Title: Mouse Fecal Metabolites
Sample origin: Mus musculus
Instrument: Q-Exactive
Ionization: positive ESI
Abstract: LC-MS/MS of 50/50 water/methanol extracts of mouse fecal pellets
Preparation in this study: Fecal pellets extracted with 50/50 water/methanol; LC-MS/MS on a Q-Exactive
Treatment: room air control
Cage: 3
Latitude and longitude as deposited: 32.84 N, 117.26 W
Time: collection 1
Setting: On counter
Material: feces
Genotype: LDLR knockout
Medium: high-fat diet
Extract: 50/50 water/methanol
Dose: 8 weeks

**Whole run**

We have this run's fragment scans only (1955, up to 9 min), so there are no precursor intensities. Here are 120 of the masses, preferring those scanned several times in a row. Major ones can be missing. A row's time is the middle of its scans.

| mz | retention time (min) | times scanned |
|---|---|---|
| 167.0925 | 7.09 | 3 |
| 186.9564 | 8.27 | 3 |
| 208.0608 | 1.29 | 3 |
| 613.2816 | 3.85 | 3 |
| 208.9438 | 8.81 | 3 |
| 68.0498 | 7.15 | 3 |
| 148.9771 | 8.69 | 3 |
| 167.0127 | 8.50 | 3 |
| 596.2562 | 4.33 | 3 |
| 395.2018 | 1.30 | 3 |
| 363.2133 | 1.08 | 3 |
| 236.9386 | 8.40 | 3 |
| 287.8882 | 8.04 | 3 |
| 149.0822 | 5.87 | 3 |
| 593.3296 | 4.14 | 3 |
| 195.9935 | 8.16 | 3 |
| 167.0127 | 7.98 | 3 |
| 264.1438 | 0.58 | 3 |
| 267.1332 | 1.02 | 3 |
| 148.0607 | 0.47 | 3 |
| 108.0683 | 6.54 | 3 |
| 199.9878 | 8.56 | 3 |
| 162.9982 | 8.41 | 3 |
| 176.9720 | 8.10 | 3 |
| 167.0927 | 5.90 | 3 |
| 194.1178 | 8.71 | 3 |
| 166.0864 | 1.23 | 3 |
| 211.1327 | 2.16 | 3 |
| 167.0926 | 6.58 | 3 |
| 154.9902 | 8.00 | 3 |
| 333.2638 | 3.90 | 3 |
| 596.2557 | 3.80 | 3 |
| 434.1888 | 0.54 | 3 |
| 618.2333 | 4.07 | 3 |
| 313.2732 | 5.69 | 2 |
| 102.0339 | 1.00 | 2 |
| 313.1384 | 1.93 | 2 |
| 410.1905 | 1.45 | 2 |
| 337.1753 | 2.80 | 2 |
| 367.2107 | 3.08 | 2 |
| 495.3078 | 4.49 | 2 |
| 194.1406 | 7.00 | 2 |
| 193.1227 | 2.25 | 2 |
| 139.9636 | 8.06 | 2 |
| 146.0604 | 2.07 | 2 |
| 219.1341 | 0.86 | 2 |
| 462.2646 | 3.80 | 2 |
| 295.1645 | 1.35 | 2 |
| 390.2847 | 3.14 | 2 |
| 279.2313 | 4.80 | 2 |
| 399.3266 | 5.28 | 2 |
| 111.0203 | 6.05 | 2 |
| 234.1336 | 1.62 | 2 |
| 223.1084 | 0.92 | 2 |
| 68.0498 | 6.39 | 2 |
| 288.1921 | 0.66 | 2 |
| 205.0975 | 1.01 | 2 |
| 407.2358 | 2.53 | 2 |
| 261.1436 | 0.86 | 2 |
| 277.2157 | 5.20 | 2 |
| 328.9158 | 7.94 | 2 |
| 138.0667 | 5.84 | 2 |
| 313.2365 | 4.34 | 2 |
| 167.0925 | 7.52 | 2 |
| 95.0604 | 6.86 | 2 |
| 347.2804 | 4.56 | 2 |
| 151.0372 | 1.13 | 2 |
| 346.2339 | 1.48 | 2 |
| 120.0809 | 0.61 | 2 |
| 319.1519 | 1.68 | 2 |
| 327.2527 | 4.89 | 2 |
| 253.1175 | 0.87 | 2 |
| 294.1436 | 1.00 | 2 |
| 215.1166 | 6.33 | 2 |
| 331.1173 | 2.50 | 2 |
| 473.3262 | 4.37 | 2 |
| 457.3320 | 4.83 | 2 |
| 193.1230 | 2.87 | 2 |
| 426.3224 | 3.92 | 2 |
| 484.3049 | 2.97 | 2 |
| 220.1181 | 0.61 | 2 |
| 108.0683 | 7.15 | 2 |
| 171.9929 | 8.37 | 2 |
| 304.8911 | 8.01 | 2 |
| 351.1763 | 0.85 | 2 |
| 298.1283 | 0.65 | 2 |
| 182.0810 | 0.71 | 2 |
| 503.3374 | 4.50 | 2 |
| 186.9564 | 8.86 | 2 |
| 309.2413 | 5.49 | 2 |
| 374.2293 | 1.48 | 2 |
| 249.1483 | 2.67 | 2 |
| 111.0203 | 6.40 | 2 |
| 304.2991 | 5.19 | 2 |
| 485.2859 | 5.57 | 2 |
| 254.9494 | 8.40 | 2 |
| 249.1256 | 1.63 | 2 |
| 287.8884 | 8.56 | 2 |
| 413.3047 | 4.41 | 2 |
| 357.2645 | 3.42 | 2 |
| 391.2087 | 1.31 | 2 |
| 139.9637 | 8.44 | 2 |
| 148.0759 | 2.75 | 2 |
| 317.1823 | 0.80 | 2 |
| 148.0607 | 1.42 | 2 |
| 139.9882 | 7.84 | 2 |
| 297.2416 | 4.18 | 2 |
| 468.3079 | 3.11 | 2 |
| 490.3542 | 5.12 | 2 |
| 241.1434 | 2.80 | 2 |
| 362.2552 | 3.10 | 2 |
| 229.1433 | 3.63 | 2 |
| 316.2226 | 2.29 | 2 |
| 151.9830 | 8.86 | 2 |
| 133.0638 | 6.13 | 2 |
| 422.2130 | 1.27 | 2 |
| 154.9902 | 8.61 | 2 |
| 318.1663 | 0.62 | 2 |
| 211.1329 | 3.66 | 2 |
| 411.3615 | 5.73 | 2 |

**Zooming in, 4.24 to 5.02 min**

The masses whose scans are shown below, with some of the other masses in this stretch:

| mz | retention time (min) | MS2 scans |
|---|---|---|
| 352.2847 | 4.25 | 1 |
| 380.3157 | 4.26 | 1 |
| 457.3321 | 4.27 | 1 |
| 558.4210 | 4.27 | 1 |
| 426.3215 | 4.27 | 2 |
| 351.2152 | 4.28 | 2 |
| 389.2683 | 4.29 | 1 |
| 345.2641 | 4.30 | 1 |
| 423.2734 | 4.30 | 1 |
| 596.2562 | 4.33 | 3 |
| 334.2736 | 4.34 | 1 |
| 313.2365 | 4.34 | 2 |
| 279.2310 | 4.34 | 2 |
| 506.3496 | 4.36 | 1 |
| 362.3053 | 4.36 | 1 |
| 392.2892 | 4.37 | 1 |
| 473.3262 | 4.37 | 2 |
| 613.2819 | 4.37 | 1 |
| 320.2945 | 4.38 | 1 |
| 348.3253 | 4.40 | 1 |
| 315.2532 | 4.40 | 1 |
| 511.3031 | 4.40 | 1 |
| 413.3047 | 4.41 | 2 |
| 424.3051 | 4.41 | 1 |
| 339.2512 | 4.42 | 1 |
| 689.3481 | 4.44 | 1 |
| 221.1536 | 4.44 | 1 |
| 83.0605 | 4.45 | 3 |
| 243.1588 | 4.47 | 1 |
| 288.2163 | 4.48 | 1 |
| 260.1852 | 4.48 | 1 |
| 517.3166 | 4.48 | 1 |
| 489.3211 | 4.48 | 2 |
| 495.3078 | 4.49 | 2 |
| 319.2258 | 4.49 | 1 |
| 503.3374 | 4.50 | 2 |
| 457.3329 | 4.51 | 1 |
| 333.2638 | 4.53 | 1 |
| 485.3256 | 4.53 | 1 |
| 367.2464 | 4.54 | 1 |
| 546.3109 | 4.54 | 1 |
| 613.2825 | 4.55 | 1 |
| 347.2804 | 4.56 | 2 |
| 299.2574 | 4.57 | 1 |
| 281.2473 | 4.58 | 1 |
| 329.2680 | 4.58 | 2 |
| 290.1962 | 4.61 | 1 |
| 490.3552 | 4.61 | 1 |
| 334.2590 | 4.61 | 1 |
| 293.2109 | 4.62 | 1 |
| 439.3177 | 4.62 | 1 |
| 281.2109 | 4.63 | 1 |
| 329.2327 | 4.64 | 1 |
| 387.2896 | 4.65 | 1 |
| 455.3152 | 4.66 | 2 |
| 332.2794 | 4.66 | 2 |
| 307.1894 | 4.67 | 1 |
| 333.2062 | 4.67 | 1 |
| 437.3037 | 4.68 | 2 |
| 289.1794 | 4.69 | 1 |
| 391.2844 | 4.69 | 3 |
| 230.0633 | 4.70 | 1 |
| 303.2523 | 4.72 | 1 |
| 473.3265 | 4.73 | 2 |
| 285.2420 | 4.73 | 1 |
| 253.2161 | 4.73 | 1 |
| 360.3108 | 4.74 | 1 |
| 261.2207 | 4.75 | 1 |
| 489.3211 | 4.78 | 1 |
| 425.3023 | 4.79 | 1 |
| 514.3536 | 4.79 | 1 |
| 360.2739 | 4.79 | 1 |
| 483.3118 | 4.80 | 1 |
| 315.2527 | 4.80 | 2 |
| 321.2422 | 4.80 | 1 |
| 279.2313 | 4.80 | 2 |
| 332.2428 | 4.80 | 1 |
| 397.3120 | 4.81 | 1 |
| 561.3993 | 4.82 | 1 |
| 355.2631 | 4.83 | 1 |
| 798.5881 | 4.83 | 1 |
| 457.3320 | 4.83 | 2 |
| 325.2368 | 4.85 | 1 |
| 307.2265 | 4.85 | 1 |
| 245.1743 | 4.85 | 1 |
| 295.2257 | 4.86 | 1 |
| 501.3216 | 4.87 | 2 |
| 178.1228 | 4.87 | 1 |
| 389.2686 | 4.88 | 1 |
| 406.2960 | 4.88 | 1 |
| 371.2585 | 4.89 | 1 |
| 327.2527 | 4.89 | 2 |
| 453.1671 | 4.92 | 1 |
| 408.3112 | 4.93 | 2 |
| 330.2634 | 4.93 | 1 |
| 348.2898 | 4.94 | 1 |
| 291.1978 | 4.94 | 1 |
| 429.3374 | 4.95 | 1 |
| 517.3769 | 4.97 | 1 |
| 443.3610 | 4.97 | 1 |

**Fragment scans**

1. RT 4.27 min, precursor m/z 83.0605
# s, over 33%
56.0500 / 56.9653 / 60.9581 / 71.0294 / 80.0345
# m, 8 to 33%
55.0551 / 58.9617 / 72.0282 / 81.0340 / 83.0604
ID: The ion is C4H7N2+. A better scan would help confirm this. Much of the strong signal is not assigned to this ion.

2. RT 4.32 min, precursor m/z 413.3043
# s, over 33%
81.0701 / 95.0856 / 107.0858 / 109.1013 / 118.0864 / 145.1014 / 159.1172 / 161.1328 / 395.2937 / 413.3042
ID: Mass differences fit H2O to 395.2937. By mass alone: 161.1328 C12H17+, 159.1172 C12H15+, 145.1014 C11H13+, 118.0864 C5H12NO2+, 109.1013 C8H13+, 107.0858 C8H11+, 95.0856 C7H11+, 81.0701 C6H9+. Tentative formulas, best first: C22H41N2O5+ 0.13.

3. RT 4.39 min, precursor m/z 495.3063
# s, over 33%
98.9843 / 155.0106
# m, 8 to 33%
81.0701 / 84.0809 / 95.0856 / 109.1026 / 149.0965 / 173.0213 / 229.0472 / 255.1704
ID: By mass alone: 109.1026 C8H13+, 95.0856 C7H11+, 84.0809 C5H10N+, 81.0701 C6H9+. Commonly read as 84.0809 (lysine or pipecolate immonium), though other structures fit.

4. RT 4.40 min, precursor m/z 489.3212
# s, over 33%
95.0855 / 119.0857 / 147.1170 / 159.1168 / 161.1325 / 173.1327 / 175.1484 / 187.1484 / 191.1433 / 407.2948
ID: The ion is C29H45O6+.
Fragment ions: 95.0855: C7H11+; 119.0857: C9H11+; 147.1170: C11H15+; 159.1168: C12H15+; 161.1325: C12H17+; 173.1327: C13H17+; 175.1484: C13H19+; 187.1484: C14H19+; 191.1433: C13H19O+; 407.2948: C28H39O2+

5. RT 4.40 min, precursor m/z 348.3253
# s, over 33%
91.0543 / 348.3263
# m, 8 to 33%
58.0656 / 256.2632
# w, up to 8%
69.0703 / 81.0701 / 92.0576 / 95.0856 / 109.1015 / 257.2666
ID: Ion C23H42NO+, likely [M]+ of C23H42NO; structure open.
Fragment ions: 58.0656: C3H8N+; 69.0703: C5H9+; 81.0701: C6H9+; 91.0543: C7H7+; 95.0856: C7H11+; 109.1015: C8H13+; 256.2632: C16H34NO+ (loss of C7H8); 348.3263: precursor
Ranked candidates for C23H42NO [M]+: CCCCCCCCCCCCC(O)C[N+](C)(C)Cc1ccccc1 (in silico): 0.08; CC(O)CCCCCCCCCCCC[N+](C)(C)Cc1ccccc1 (in silico): 0.03; something else: 0.89

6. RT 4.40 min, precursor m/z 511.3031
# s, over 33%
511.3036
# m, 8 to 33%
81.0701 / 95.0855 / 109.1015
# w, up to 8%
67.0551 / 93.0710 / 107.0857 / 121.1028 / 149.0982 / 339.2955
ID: By mass alone: 109.1015 C8H13+, 107.0857 C8H11+, 95.0855 C7H11+, 93.0710 C7H9+, 81.0701 C6H9+, 67.0551 C5H7+.

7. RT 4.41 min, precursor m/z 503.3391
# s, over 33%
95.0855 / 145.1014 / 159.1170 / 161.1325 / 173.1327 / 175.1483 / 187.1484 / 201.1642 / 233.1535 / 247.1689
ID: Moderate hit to ilexgeninA, CC1CCC2(C(=O)O)CCC3(C)C(=CCC4C5(C)CCC(O)C(C)(C(=O)O)C5CCC43C)C2C1(C)O; C30H46O6 as [M+H]+. The formula is firmer than the structure.
Fragment ions: 95.0855: C7H11+; 145.1014: C11H13+; 159.1170: C12H15+; 161.1325: C12H17+; 173.1327: C13H17+; 175.1483: C13H19+; 187.1484: C14H19+; 201.1642: C15H21+; 247.1689: C16H23O2+

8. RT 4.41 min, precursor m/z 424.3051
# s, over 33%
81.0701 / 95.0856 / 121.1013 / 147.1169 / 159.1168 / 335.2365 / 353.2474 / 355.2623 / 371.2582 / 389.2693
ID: Ion C24H42NO5+, likely [M+NH4]+ of C24H38O5; structure open. A better scan would help confirm this.
Fragment ions: 81.0701: C6H9+; 95.0856: C7H11+; 147.1169: C11H15+; 159.1168: C12H15+; 335.2365: C24H31O+; 353.2474: C24H33O2+; 371.2582: C24H35O3+ (loss of 2 H2O + NH3); 389.2693: C24H37O4+ (loss of H2O + NH3)
Ranked candidates for C24H38O5 [M+NH4]+: C=CCCC=CC=CCCCCCCC1CCC(C2CCC(CC(=O)O)OO2)O1: 0.15; CC1=CC2CC(C)C3(C)CC(C4(C)CCC(C(C)C(=O)O)OO4)OC3(C)C2CC1: 0.04; CC1=CC2CC3(C)OC(C4(C)CCC(C(C)C(=O)O)OO4)CC3C(C)(C)C2CC1: 0.03; something else: 0.78

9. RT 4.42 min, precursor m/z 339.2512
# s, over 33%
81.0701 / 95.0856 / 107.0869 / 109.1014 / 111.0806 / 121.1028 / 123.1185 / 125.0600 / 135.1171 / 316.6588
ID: Ion C20H35O4+, likely [M+H]+ of C20H34O4; structure open.
Fragment ions: 81.0701: C6H9+; 95.0856: C7H11+; 107.0869: C8H11+; 109.1014: C8H13+; 111.0806: C7H11O+; 125.0600: C7H9O2+; 135.1171: C10H15+

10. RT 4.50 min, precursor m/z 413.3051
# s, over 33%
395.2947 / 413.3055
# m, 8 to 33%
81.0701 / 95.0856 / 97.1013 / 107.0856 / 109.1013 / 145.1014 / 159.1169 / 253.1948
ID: The ion is C27H41O3+. Likely class: Steroids and steroid derivatives.
Fragment ions: 81.0701: C6H9+; 95.0856: C7H11+; 97.1013: C7H13+; 107.0856: C8H11+; 109.1013: C8H13+; 145.1014: C11H13+; 159.1169: C12H15+; 253.1948: C19H25+; 395.2947: C27H39O2+ (loss of H2O); 413.3055: precursor

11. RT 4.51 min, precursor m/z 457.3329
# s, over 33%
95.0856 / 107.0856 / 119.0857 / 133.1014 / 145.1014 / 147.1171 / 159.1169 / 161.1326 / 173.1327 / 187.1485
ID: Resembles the [M+H-H2O]+ spectrum of Asiatic Acid (CC1CCC2(C(=O)O)CCC3(C)C(=CCC4C5(C)CC(O)C(O)C(C)(CO)C5CCC43C)C2C1C, m/z 471.3469); the precursor differs by -CH2. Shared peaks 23, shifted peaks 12. That gives C29H45O4+. The link is tentative.
Fragment ions: 95.0856: C7H11+; 107.0856: C8H11+; 119.0857: C9H11+; 133.1014: C10H13+; 145.1014: C11H13+; 147.1171: C11H15+; 159.1169: C12H15+; 161.1326: C12H17+; 173.1327: C13H17+; 187.1485: C14H19+

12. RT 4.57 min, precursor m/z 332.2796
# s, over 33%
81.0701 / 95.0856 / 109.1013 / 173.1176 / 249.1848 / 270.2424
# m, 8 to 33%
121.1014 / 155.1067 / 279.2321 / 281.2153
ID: The ion is C18H38NO4+.
Fragment ions: 81.0701: C6H9+; 95.0856: C7H11+; 109.1013: C8H13+; 155.1067: C9H15O2+; 173.1176: C9H17O3+; 270.2424: C16H32NO2+ (loss of C2H6O2); 279.2321: C18H31O2+ (loss of 2 H2O + NH3)

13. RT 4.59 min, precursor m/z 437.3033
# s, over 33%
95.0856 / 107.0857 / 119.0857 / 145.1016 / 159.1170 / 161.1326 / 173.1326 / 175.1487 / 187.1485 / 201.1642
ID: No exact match. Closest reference: enoxolone, CC1(C(=O)O)CCC2(C)CCC3(C)C(=CC(=O)C4C5(C)CCC(O)C(C)(C)C5CCC43C)C2C1 ([M+H-H2O]+ 453.3363), shifted by -16.0313 (-CH4). 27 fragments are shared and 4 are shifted. That gives C29H41O3+. The link is tentative.
Fragment ions: 95.0856: C7H11+; 107.0857: C8H11+; 119.0857: C9H11+; 145.1016: C11H13+; 159.1170: C12H15+; 161.1326: C12H17+; 173.1326: C13H17+; 175.1487: C13H19+; 187.1485: C14H19+; 201.1642: C15H21+

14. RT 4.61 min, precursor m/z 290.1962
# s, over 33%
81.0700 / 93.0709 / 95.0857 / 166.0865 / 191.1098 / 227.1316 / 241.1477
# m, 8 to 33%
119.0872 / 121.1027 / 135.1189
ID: The ion is C14H28NO5+. A better scan would help confirm this. Much of the strong signal is not assigned to this ion.

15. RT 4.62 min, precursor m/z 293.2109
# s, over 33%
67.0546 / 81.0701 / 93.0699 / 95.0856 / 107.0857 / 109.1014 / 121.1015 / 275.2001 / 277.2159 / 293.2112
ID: The ion is C18H29O3+. Likely class: Fatty Acyls.
Fragment ions: 67.0546: C5H7+; 81.0701: C6H9+; 93.0699: C7H9+; 95.0856: C7H11+; 107.0857: C8H11+; 109.1014: C8H13+; 275.2001: C18H27O2+ (loss of H2O); 293.2112: precursor

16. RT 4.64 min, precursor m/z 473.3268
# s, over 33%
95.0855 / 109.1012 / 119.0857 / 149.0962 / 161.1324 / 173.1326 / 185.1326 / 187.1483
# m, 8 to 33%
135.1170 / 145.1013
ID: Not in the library, but it fragments like Platanic acid (CC(=O)C1CCC2(C(=O)O)CCC3(C)C(CCC4C5(C)CCC(O)C(C)(C)C5CCC43C)C12) offset by +13.9793 = +O -H2. 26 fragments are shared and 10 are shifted. Ion C29H45O5+, neutral C29H44O5. Suggests CH2 oxidized to a carbonyl. The scaffold is a hypothesis.
Fragment ions: 95.0855: C7H11+; 109.1012: C8H13+; 119.0857: C9H11+; 135.1170: C10H15+; 145.1013: C11H13+; 149.0962: C10H13O+; 161.1324: C12H17+; 173.1326: C13H17+; 185.1326: C14H17+; 187.1483: C14H19+

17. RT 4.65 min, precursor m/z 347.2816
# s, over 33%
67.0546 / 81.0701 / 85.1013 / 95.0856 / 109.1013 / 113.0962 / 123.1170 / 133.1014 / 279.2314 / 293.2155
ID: Ion C19H39O5+, likely [M+H]+ of C19H38O5; structure open. Likely class: Fatty Acyls.
Fragment ions: 67.0546: C5H7+; 81.0701: C6H9+; 85.1013: C6H13+; 95.0856: C7H11+; 109.1013: C8H13+; 113.0962: C7H13O+; 123.1170: C9H15+; 133.1014: C10H13+; 279.2314: C18H31O2+

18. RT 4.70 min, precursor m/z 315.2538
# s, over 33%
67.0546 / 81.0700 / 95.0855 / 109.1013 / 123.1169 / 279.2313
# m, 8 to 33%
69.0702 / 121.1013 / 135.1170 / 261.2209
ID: Ion C18H35O4+, likely [M+H]+ of C18H34O4; structure open.
Fragment ions: 67.0546: C5H7+; 69.0702: C5H9+; 81.0700: C6H9+; 95.0855: C7H11+; 109.1013: C8H13+; 123.1169: C9H15+; 135.1170: C10H15+; 261.2209: C18H29O+ (loss of 3 H2O); 279.2313: C18H31O2+ (loss of 2 H2O)
Ranked candidates for C18H34O4 [M+H]+: 18-hydroxy-(9,10)-epoxy-octadecanoate, O=C(O)CCCCCCCC1OC1CCCCCCCCO: 0.10; something else: 0.90

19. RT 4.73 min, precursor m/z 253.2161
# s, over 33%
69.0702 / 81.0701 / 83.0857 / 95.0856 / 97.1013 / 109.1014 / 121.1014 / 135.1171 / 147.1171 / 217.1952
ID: The ion is C16H29O2+.
Fragment ions: 69.0702: C5H9+; 81.0701: C6H9+; 83.0857: C6H11+; 95.0856: C7H11+; 97.1013: C7H13+; 109.1014: C8H13+; 135.1171: C10H15+; 217.1952: C16H25+ (loss of 2 H2O)

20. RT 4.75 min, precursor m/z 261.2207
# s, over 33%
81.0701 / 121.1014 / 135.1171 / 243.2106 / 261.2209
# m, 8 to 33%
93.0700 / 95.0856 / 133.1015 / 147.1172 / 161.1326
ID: The ion is C18H29O+.
Fragment ions: 81.0701: C6H9+; 93.0700: C7H9+; 95.0856: C7H11+; 133.1015: C10H13+; 135.1171: C10H15+; 147.1172: C11H15+; 161.1326: C12H17+; 243.2106: C18H27+ (loss of H2O); 261.2209: precursor

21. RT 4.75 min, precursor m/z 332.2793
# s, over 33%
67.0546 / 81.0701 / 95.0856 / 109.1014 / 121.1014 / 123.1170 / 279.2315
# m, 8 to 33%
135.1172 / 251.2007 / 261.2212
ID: Ion C18H38NO4+, likely [M+NH4]+ of C18H34O4; structure open.
Fragment ions: 67.0546: C5H7+; 81.0701: C6H9+; 95.0856: C7H11+; 109.1014: C8H13+; 123.1170: C9H15+; 135.1172: C10H15+; 251.2007: C16H27O2+; 261.2212: C18H29O+; 279.2315: C18H31O2+ (loss of 2 H2O + NH3)

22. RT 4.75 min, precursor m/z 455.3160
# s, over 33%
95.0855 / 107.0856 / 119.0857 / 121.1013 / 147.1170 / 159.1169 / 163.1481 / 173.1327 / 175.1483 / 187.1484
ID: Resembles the [M+H-H2O]+ spectrum of terpestacin (CC1=CCC2(C)C(=O)C(O)=C(C(C)CO)C2CC=C(C)C(O)CCC(C)=CCC1, m/z 385.2737); the precursor differs by +C4H6O. (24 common, 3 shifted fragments) That gives C29H43O4+. The scaffold is a hypothesis.
Fragment ions: 95.0855: C7H11+; 107.0856: C8H11+; 119.0857: C9H11+; 147.1170: C11H15+; 159.1169: C12H15+; 163.1481: C12H19+; 173.1327: C13H17+; 187.1484: C14H19+

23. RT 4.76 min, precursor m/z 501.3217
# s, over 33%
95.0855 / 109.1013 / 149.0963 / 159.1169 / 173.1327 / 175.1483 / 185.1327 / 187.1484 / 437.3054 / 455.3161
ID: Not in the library, but it fragments like ilexgeninA (CC1CCC2(C(=O)O)CCC3(C)C(=CCC4C5(C)CCC(O)C(C)(C(=O)O)C5CCC43C)C2C1(C)O) offset by -2.0157 = -H2. (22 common, 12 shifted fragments) Formula C30H44O6, [M+H]+. The formula is firmer than the structure.
Fragment ions: 95.0855: C7H11+; 109.1013: C8H13+; 159.1169: C12H15+; 173.1327: C13H17+; 175.1483: C13H19+; 185.1327: C14H17+; 187.1484: C14H19+; 437.3054: C29H41O3+ (loss of CH2O2 + H2O)

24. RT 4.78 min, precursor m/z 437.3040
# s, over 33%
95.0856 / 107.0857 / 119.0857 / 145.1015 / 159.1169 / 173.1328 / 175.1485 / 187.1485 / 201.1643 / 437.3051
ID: The ion is C29H41O3+.
Fragment ions: 95.0856: C7H11+; 107.0857: C8H11+; 119.0857: C9H11+; 145.1015: C11H13+; 159.1169: C12H15+; 173.1328: C13H17+; 175.1485: C13H19+; 187.1485: C14H19+; 201.1643: C15H21+; 437.3051: precursor

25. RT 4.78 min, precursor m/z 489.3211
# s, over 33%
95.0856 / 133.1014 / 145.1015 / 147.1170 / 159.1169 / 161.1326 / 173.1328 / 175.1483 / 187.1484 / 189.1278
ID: Ion C29H45O6+, likely [M+H]+ of C29H44O6; structure open.
Fragment ions: 95.0856: C7H11+; 133.1014: C10H13+; 145.1015: C11H13+; 147.1170: C11H15+; 159.1169: C12H15+; 161.1326: C12H17+; 173.1328: C13H17+; 175.1483: C13H19+; 187.1484: C14H19+; 189.1278: C13H17O+
Ranked candidates for C29H44O6 [M+H]+: CC1(C)CCC2(C(=O)O)CCC3=C(CCC4C3(C)CCC3C4(C)CC(O)C(O)C3(C)C(=O)O)C2C1: 0.15; something else: 0.85

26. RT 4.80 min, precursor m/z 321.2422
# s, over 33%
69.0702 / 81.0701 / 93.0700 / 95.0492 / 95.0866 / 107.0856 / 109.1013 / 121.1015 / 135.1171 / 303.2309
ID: Ion C20H33O3+, likely [M+H]+ of C20H32O3; structure open.
Fragment ions: 69.0702: C5H9+; 81.0701: C6H9+; 93.0700: C7H9+; 95.0492: C6H7O+; 95.0866: C7H11+; 107.0856: C8H11+; 109.1013: C8H13+; 135.1171: C10H15+; 303.2309: C20H31O2+ (loss of H2O)

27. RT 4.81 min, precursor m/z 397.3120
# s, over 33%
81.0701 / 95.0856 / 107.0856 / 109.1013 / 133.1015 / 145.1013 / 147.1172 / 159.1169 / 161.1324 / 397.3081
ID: The ion is C27H41O2+.
Fragment ions: 81.0701: C6H9+; 95.0856: C7H11+; 107.0856: C8H11+; 109.1013: C8H13+; 133.1015: C10H13+; 145.1013: C11H13+; 147.1172: C11H15+; 159.1169: C12H15+; 161.1324: C12H17+; 397.3081: precursor
Ranked candidates: 3beta,7alpha-Dihydroxy-5-cholestenoate, CC(CCCC(C)C1CCC2C3C(O)C=C4CC(O)CCC4(C)C3CCC12C)C(=O)O as [M+H-2H2O]+: 0.22; CC(CCCC(C)C1CCC2C3C=CC4=CC(O)CCC4(C)C3CCC12C)C(=O)O as [M+H-H2O]+: 0.04; 3beta,4beta-dihydroxycholest-5-en-26-oate, CC(CCCC(C)C1CCC2C3CC=C4C(O)C(O)CCC4(C)C3CCC12C)C(=O)O as [M+H-2H2O]+: 0.04; something else: 0.70

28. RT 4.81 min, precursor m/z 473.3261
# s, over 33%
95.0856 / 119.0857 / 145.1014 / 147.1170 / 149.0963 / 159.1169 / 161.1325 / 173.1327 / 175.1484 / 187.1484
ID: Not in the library, but it fragments like a known compound (C=C(C)C1CCC2(C(=O)O)CCC3(C)C(CCC4C5(C)CCC(=O)C(C)(C)C5C(O)CC43C)C12) offset by +1.9793 = +O -CH2. 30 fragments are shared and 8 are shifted. Ion C29H45O5+, neutral C29H44O5. The scaffold is a hypothesis.
Fragment ions: 95.0856: C7H11+; 119.0857: C9H11+; 145.1014: C11H13+; 147.1170: C11H15+; 149.0963: C10H13O+; 159.1169: C12H15+; 161.1325: C12H17+; 173.1327: C13H17+; 175.1484: C13H19+; 187.1484: C14H19+

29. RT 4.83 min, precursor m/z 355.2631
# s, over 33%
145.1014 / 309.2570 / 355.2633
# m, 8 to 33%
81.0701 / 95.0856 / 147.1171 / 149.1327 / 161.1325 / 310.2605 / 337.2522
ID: The ion is C24H35O2+.
Fragment ions: 81.0701: C6H9+; 95.0856: C7H11+; 145.1014: C11H13+; 147.1171: C11H15+; 149.1327: C11H17+; 161.1325: C12H17+; 309.2570: C23H33+ (loss of CH2O2); 337.2522: C24H33O+ (loss of H2O); 355.2633: precursor

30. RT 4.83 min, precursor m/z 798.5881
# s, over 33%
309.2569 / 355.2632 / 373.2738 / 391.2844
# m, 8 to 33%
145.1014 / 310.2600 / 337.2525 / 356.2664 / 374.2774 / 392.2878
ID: The ion is C48H80NO8+. This ion alone may not settle the call.
Fragment ions: 145.1014: C11H13+; 309.2569: C23H33+; 337.2525: C24H33O+; 355.2632: C24H35O2+; 373.2738: C24H37O3+; 391.2844: C24H39O4+

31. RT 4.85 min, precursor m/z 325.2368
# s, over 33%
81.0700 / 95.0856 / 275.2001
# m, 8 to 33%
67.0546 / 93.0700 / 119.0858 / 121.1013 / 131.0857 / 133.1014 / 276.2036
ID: The ion is C19H33O4+.
Fragment ions: 67.0546: C5H7+; 81.0700: C6H9+; 93.0700: C7H9+; 95.0856: C7H11+; 119.0858: C9H11+; 131.0857: C10H11+; 133.1014: C10H13+; 275.2001: C18H27O2+

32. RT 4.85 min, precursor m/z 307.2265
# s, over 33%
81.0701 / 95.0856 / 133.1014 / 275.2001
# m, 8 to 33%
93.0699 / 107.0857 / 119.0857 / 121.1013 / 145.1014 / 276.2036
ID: The ion is C19H31O3+.
Fragment ions: 81.0701: C6H9+; 93.0699: C7H9+; 95.0856: C7H11+; 107.0857: C8H11+; 119.0857: C9H11+; 133.1014: C10H13+; 145.1014: C11H13+; 275.2001: C18H27O2+ (loss of CH4O)
Ranked candidates for C19H30O3 [M+H]+: CCC=CCC1C(=O)C=CC1CCCCCCCC(=O)OC: 0.10; something else: 0.90

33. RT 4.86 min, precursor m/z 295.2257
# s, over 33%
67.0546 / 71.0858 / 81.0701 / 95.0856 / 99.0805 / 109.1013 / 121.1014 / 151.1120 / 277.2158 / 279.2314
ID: The ion is C18H31O3+.
Fragment ions: 67.0546: C5H7+; 71.0858: C5H11+; 81.0701: C6H9+; 95.0856: C7H11+; 99.0805: C6H11O+; 109.1013: C8H13+; 151.1120: C10H15O+; 277.2158: C18H29O2+ (loss of H2O)

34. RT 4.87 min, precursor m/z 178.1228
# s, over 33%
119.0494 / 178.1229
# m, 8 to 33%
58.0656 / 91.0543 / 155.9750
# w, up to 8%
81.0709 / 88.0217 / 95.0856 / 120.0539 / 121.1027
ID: The ion is C11H16NO+.
Fragment ions: 58.0656: C3H8N+; 81.0709: C6H9+ (loss of C5H7NO); 91.0543: C7H7+ (loss of C4H9NO); 95.0856: C7H11+ (loss of C4H5NO); 119.0494: C8H7O+ (loss of C3H9N); 178.1229: precursor
Ranked candidates for C11H16NO [M]+: (3-formylphenyl)methyl-trimethylazanium, C[N+](C)(C)Cc1cccc(C=O)c1: 0.27; (2-formylphenyl)methyl-trimethylazanium, C[N+](C)(C)Cc1ccccc1C=O: 0.27; trimethyl(phenacyl)azanium, C[N+](C)(C)CC(=O)c1ccccc1: 0.16; (4-formylphenyl)methyl-trimethylazanium, C[N+](C)(C)Cc1ccc(C=O)cc1: 0.04; something else: 0.26

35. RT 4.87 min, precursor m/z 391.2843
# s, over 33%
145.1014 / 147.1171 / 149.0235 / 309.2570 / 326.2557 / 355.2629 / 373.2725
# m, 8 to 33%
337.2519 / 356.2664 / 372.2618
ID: The ion is C24H39O4+.
Fragment ions: 145.1014: C11H13+; 147.1171: C11H15+; 149.0235: C8H5O3+; 309.2570: C23H33+; 337.2519: C24H33O+ (loss of 3 H2O); 355.2629: C24H35O2+ (loss of 2 H2O); 373.2725: C24H37O3+ (loss of H2O)

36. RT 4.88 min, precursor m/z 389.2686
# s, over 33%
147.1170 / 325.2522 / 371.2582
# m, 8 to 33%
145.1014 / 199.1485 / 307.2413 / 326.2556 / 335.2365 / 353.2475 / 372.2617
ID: The ion is C24H37O4+.
Fragment ions: 145.1014: C11H13+; 147.1170: C11H15+; 199.1485: C15H19+; 307.2413: C23H31+; 325.2522: C23H33O+ (loss of CH2O2 + H2O); 335.2365: C24H31O+ (loss of 3 H2O); 353.2475: C24H33O2+ (loss of 2 H2O); 371.2582: C24H35O3+ (loss of H2O)

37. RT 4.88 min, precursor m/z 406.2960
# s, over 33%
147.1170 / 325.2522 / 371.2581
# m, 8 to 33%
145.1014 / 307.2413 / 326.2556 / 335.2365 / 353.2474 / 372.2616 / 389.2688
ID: Ion C24H40NO4+, likely [M+NH4]+ of C24H36O4; structure open.
Fragment ions: 145.1014: C11H13+; 147.1170: C11H15+; 307.2413: C23H31+; 325.2522: C23H33O+; 335.2365: C24H31O+; 353.2474: C24H33O2+ (loss of 2 H2O + NH3); 371.2581: C24H35O3+ (loss of H2O + NH3); 389.2688: C24H37O4+ (loss of NH3)
Ranked candidates for C24H36O4 [M+NH4]+: 3,12-Diketocholanic acid, CC(CCC(=O)O)C1CCC2C3CCC4CC(=O)CCC4(C)C3CC(=O)C12C: 0.45; 3,7-Diketocholanic acid, CC(CCC(=O)O)C1CCC2C3C(=O)CC4CC(=O)CCC4(C)C3CCC12C: 0.07; something else: 0.48

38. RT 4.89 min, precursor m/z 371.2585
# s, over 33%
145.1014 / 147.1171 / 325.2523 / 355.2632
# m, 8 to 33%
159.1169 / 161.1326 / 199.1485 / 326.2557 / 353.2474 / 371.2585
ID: Elutes with scan 37, and the two masses fit one molecule, C24H36O4, as [M+NH4]+ there and [M+H-H2O]+ here. The ion is then C24H35O3+.
Fragment ions: 145.1014: C11H13+; 147.1171: C11H15+; 159.1169: C12H15+; 161.1326: C12H17+; 199.1485: C15H19+; 325.2523: C23H33O+ (loss of CH2O2); 353.2474: C24H33O2+ (loss of H2O); 371.2585: precursor

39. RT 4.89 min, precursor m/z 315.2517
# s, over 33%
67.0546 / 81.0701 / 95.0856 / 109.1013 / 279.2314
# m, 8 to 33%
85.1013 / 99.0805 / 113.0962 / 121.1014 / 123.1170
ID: Ion C18H35O4+, likely [M+H]+ of C18H34O4; structure open.
Fragment ions: 67.0546: C5H7+; 81.0701: C6H9+; 85.1013: C6H13+; 95.0856: C7H11+; 99.0805: C6H11O+; 109.1013: C8H13+; 113.0962: C7H13O+; 123.1170: C9H15+; 279.2314: C18H31O2+ (loss of 2 H2O)
Ranked candidates for C18H34O4 [M+H]+: 18-hydroxy-(9,10)-epoxy-octadecanoate, O=C(O)CCCCCCCC1OC1CCCCCCCCO: 0.10; something else: 0.90

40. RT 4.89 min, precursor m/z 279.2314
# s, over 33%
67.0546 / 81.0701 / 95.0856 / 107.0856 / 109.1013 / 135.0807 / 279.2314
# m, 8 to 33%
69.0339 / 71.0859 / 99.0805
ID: Comes out with scan 18, and the two masses fit one molecule, C18H34O4, as [M+H]+ there and [M+H-2H2O]+ here. The ion is then C18H31O2+.
Fragment ions: 67.0546: C5H7+; 69.0339: C4H5O+; 71.0859: C5H11+; 81.0701: C6H9+; 95.0856: C7H11+; 99.0805: C6H11O+; 107.0856: C8H11+; 109.1013: C8H13+; 135.0807: C9H11O+; 279.2314: precursor

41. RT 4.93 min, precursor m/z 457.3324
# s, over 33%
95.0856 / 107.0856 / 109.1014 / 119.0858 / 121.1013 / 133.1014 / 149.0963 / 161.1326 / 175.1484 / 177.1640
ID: The ion is C29H45O4+.
Fragment ions: 95.0856: C7H11+; 107.0856: C8H11+; 109.1014: C8H13+; 119.0858: C9H11+; 133.1014: C10H13+; 149.0963: C10H13O+; 161.1326: C12H17+; 175.1484: C13H19+; 177.1640: C13H21+

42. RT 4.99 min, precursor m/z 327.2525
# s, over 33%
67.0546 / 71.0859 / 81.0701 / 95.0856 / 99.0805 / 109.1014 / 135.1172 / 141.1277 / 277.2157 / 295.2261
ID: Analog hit: FA 18:1;O methyl ester | [M+H-H2O]+ | delta +31.9898 | +O2. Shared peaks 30, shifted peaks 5. That gives C19H35O4+. Probably two more oxygens; the site is not known. The link is tentative.
Fragment ions: 67.0546: C5H7+; 71.0859: C5H11+; 81.0701: C6H9+; 95.0856: C7H11+; 109.1014: C8H13+; 135.1172: C10H15+; 277.2157: C18H29O2+; 295.2261: C18H31O3+ (loss of CH4O)

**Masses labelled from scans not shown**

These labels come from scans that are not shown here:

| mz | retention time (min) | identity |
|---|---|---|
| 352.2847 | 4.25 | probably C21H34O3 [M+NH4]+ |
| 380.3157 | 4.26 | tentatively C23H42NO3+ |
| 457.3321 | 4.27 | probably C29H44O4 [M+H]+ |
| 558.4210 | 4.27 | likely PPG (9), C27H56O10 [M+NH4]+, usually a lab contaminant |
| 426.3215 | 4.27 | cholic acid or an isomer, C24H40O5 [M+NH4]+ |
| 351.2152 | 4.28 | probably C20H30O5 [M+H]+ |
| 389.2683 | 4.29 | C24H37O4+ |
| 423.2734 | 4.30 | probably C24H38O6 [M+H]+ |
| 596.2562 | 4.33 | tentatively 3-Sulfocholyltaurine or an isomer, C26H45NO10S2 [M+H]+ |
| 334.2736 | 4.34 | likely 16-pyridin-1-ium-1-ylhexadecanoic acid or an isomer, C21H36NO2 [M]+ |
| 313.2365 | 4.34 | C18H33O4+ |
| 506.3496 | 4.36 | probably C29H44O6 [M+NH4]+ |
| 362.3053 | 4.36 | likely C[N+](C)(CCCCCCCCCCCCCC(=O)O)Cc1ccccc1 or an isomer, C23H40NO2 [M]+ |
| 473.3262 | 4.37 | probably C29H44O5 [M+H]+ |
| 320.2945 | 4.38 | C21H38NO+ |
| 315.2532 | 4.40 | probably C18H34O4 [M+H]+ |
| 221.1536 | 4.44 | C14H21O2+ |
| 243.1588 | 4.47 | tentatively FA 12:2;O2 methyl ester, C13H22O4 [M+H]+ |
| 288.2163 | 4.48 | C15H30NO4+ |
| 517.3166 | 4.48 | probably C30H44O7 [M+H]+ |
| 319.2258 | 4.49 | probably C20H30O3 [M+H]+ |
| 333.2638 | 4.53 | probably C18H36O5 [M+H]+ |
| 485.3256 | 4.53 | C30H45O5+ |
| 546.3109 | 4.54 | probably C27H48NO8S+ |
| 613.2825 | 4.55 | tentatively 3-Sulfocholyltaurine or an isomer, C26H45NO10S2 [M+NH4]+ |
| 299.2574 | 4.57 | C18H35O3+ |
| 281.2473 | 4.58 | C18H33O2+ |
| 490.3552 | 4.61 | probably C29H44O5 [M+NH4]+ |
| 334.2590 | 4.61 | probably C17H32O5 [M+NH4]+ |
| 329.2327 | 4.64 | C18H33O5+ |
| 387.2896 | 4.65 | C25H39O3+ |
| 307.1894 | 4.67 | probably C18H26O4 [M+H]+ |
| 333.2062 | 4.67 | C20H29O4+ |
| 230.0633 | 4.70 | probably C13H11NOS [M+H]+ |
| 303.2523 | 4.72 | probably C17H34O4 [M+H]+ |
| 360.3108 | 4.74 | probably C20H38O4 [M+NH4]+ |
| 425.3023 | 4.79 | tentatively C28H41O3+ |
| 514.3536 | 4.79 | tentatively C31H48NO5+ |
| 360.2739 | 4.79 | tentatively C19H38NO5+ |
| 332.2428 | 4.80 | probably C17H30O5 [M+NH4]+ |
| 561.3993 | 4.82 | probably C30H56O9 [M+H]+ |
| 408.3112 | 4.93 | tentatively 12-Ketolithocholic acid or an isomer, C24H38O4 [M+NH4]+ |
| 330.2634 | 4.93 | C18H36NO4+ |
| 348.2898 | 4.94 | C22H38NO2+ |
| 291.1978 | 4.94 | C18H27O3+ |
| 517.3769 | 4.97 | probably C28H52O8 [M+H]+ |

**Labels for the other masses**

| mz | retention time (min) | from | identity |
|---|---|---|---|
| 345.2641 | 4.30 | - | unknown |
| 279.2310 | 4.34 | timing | probably [M+H-2H2O]+ of the molecule that gives 315.2532 (C18H34O4) |
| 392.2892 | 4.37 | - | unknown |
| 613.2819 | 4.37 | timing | probably [M+NH4]+ of the molecule that gives 596.2562 (tentatively 3-Sulfocholyltaurine or an isomer) |
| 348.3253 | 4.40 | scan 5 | probably C23H42NO [M]+ |
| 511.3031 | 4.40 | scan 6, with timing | probably [M+Na]+ of the molecule that gives 506.3496 (C29H44O6) |
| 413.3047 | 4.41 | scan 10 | C27H41O3+ |
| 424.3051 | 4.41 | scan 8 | probably C24H38O5 [M+NH4]+ |
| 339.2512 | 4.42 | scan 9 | probably C20H34O4 [M+H]+ |
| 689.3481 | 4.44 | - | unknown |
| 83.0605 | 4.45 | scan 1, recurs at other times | probably C4H7N2+ (the spectrum may be mixed) (perhaps background, or a peak's tail) |
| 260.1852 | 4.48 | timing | probably [M+NH4]+ of the molecule that gives 243.1588 (tentatively FA 12:2;O2 methyl ester) |
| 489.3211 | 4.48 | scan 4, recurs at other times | C29H45O6+ (perhaps background, or a peak's tail) |
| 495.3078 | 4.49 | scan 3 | unknown |
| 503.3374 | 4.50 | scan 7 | tentatively ilexgeninA or an isomer, C30H46O6 [M+H]+ |
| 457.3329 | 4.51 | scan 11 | C29H45O4+ |
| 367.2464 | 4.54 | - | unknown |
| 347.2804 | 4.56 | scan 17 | probably C19H38O5 [M+H]+ |
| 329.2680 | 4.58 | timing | probably [M+H-H2O]+ of the molecule that gives 347.2804 (C19H38O5) |
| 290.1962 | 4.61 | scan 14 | probably C14H28NO5+ (the spectrum may be mixed) |
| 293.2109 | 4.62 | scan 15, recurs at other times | C18H29O3+ (perhaps background, or a peak's tail) |
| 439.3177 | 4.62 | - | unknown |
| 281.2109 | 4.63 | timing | probably [M+H-2H2O]+ of the molecule that gives 334.2590 (C17H32O5) |
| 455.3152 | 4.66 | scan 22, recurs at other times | C29H43O4+ (perhaps background, or a peak's tail) |
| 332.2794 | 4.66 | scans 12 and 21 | probably C18H34O4 [M+NH4]+ |
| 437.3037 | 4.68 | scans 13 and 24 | C29H41O3+ |
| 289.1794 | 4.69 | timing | probably [M+H-H2O]+ of the molecule that gives 307.1894 (C18H26O4) |
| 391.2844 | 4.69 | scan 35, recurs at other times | C24H39O4+ (perhaps background, or a peak's tail) |
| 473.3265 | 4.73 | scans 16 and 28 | C29H45O5+ |
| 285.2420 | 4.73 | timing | probably [M+H-H2O]+ of the molecule that gives 303.2523 (C17H34O4) |
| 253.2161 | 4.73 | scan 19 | C16H29O2+ |
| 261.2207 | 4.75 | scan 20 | C18H29O+ |
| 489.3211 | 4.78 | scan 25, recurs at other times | probably C29H44O6 [M+H]+ (perhaps background, or a peak's tail) |
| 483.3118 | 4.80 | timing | probably [M+H-H2O]+ of the molecule that gives 501.3216 (C30H44O6) |
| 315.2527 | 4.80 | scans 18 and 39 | probably C18H34O4 [M+H]+ |
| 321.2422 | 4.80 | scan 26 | probably C20H32O3 [M+H]+ |
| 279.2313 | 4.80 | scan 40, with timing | probably [M+H-2H2O]+ of the molecule that gives 315.2527 (C18H34O4) |
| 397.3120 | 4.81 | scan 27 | C27H41O2+ |
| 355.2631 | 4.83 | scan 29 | C24H35O2+ |
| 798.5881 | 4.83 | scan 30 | probably C48H80NO8+ |
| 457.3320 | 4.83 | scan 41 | C29H45O4+ |
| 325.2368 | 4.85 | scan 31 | C19H33O4+ |
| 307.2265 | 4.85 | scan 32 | C19H31O3+ |
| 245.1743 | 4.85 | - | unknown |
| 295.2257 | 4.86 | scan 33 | C18H31O3+ |
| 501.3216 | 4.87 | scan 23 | probably C30H44O6 [M+H]+ |
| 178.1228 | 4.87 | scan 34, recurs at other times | C11H16NO+ (perhaps background, or a peak's tail) |
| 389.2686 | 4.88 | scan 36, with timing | probably [M+H]+ of the molecule that gives 406.2960 (C24H36O4) |
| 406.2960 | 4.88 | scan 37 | probably C24H36O4 [M+NH4]+ |
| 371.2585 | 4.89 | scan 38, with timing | probably [M+H-H2O]+ of the molecule that gives 406.2960 (C24H36O4) |
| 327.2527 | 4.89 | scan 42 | C19H35O4+ |
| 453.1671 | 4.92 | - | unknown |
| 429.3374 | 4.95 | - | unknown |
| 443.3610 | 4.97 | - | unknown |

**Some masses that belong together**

- At 4.33 min, 2 masses probably come from one molecule, tentatively 3-Sulfocholyltaurine or an isomer (C26H45NO10S2): 596.2562 [M+H]+ and 613.2819 [M+NH4]+.
- At 4.36 min, 2 masses probably come from one molecule, C29H44O6: 506.3496 [M+NH4]+ and 511.3031 [M+Na]+.
- At 4.40 min, 2 masses probably come from one molecule, C18H34O4: 315.2532 [M+H]+ and 279.2310 [M+H-2H2O]+.
- At 4.47 min, 2 masses probably come from one molecule, tentatively FA 12:2;O2 methyl ester (C13H22O4): 243.1588 [M+H]+ and 260.1852 [M+NH4]+.
- At 4.56 min, 2 masses probably come from one molecule, C19H38O5: 347.2804 [M+H]+ and 329.2680 [M+H-H2O]+.
- At 4.61 min, 2 masses probably come from one molecule, C17H32O5: 334.2590 [M+NH4]+ and 281.2109 [M+H-2H2O]+.
- At 4.67 min, 2 masses probably come from one molecule, C18H26O4: 307.1894 [M+H]+ and 289.1794 [M+H-H2O]+.
- At 4.72 min, 2 masses probably come from one molecule, C17H34O4: 303.2523 [M+H]+ and 285.2420 [M+H-H2O]+.
- At 4.80 min, 2 masses probably come from one molecule, C18H34O4: 315.2527 [M+H]+ and 279.2313 [M+H-2H2O]+.
- At 4.87 min, 2 masses probably come from one molecule, C30H44O6: 501.3216 [M+H]+ and 483.3118 [M+H-H2O]+.
- At 4.88 min, 3 masses probably come from one molecule, C24H36O4: 406.2960 [M+NH4]+, 389.2686 [M+H]+ and 371.2585 [M+H-H2O]+.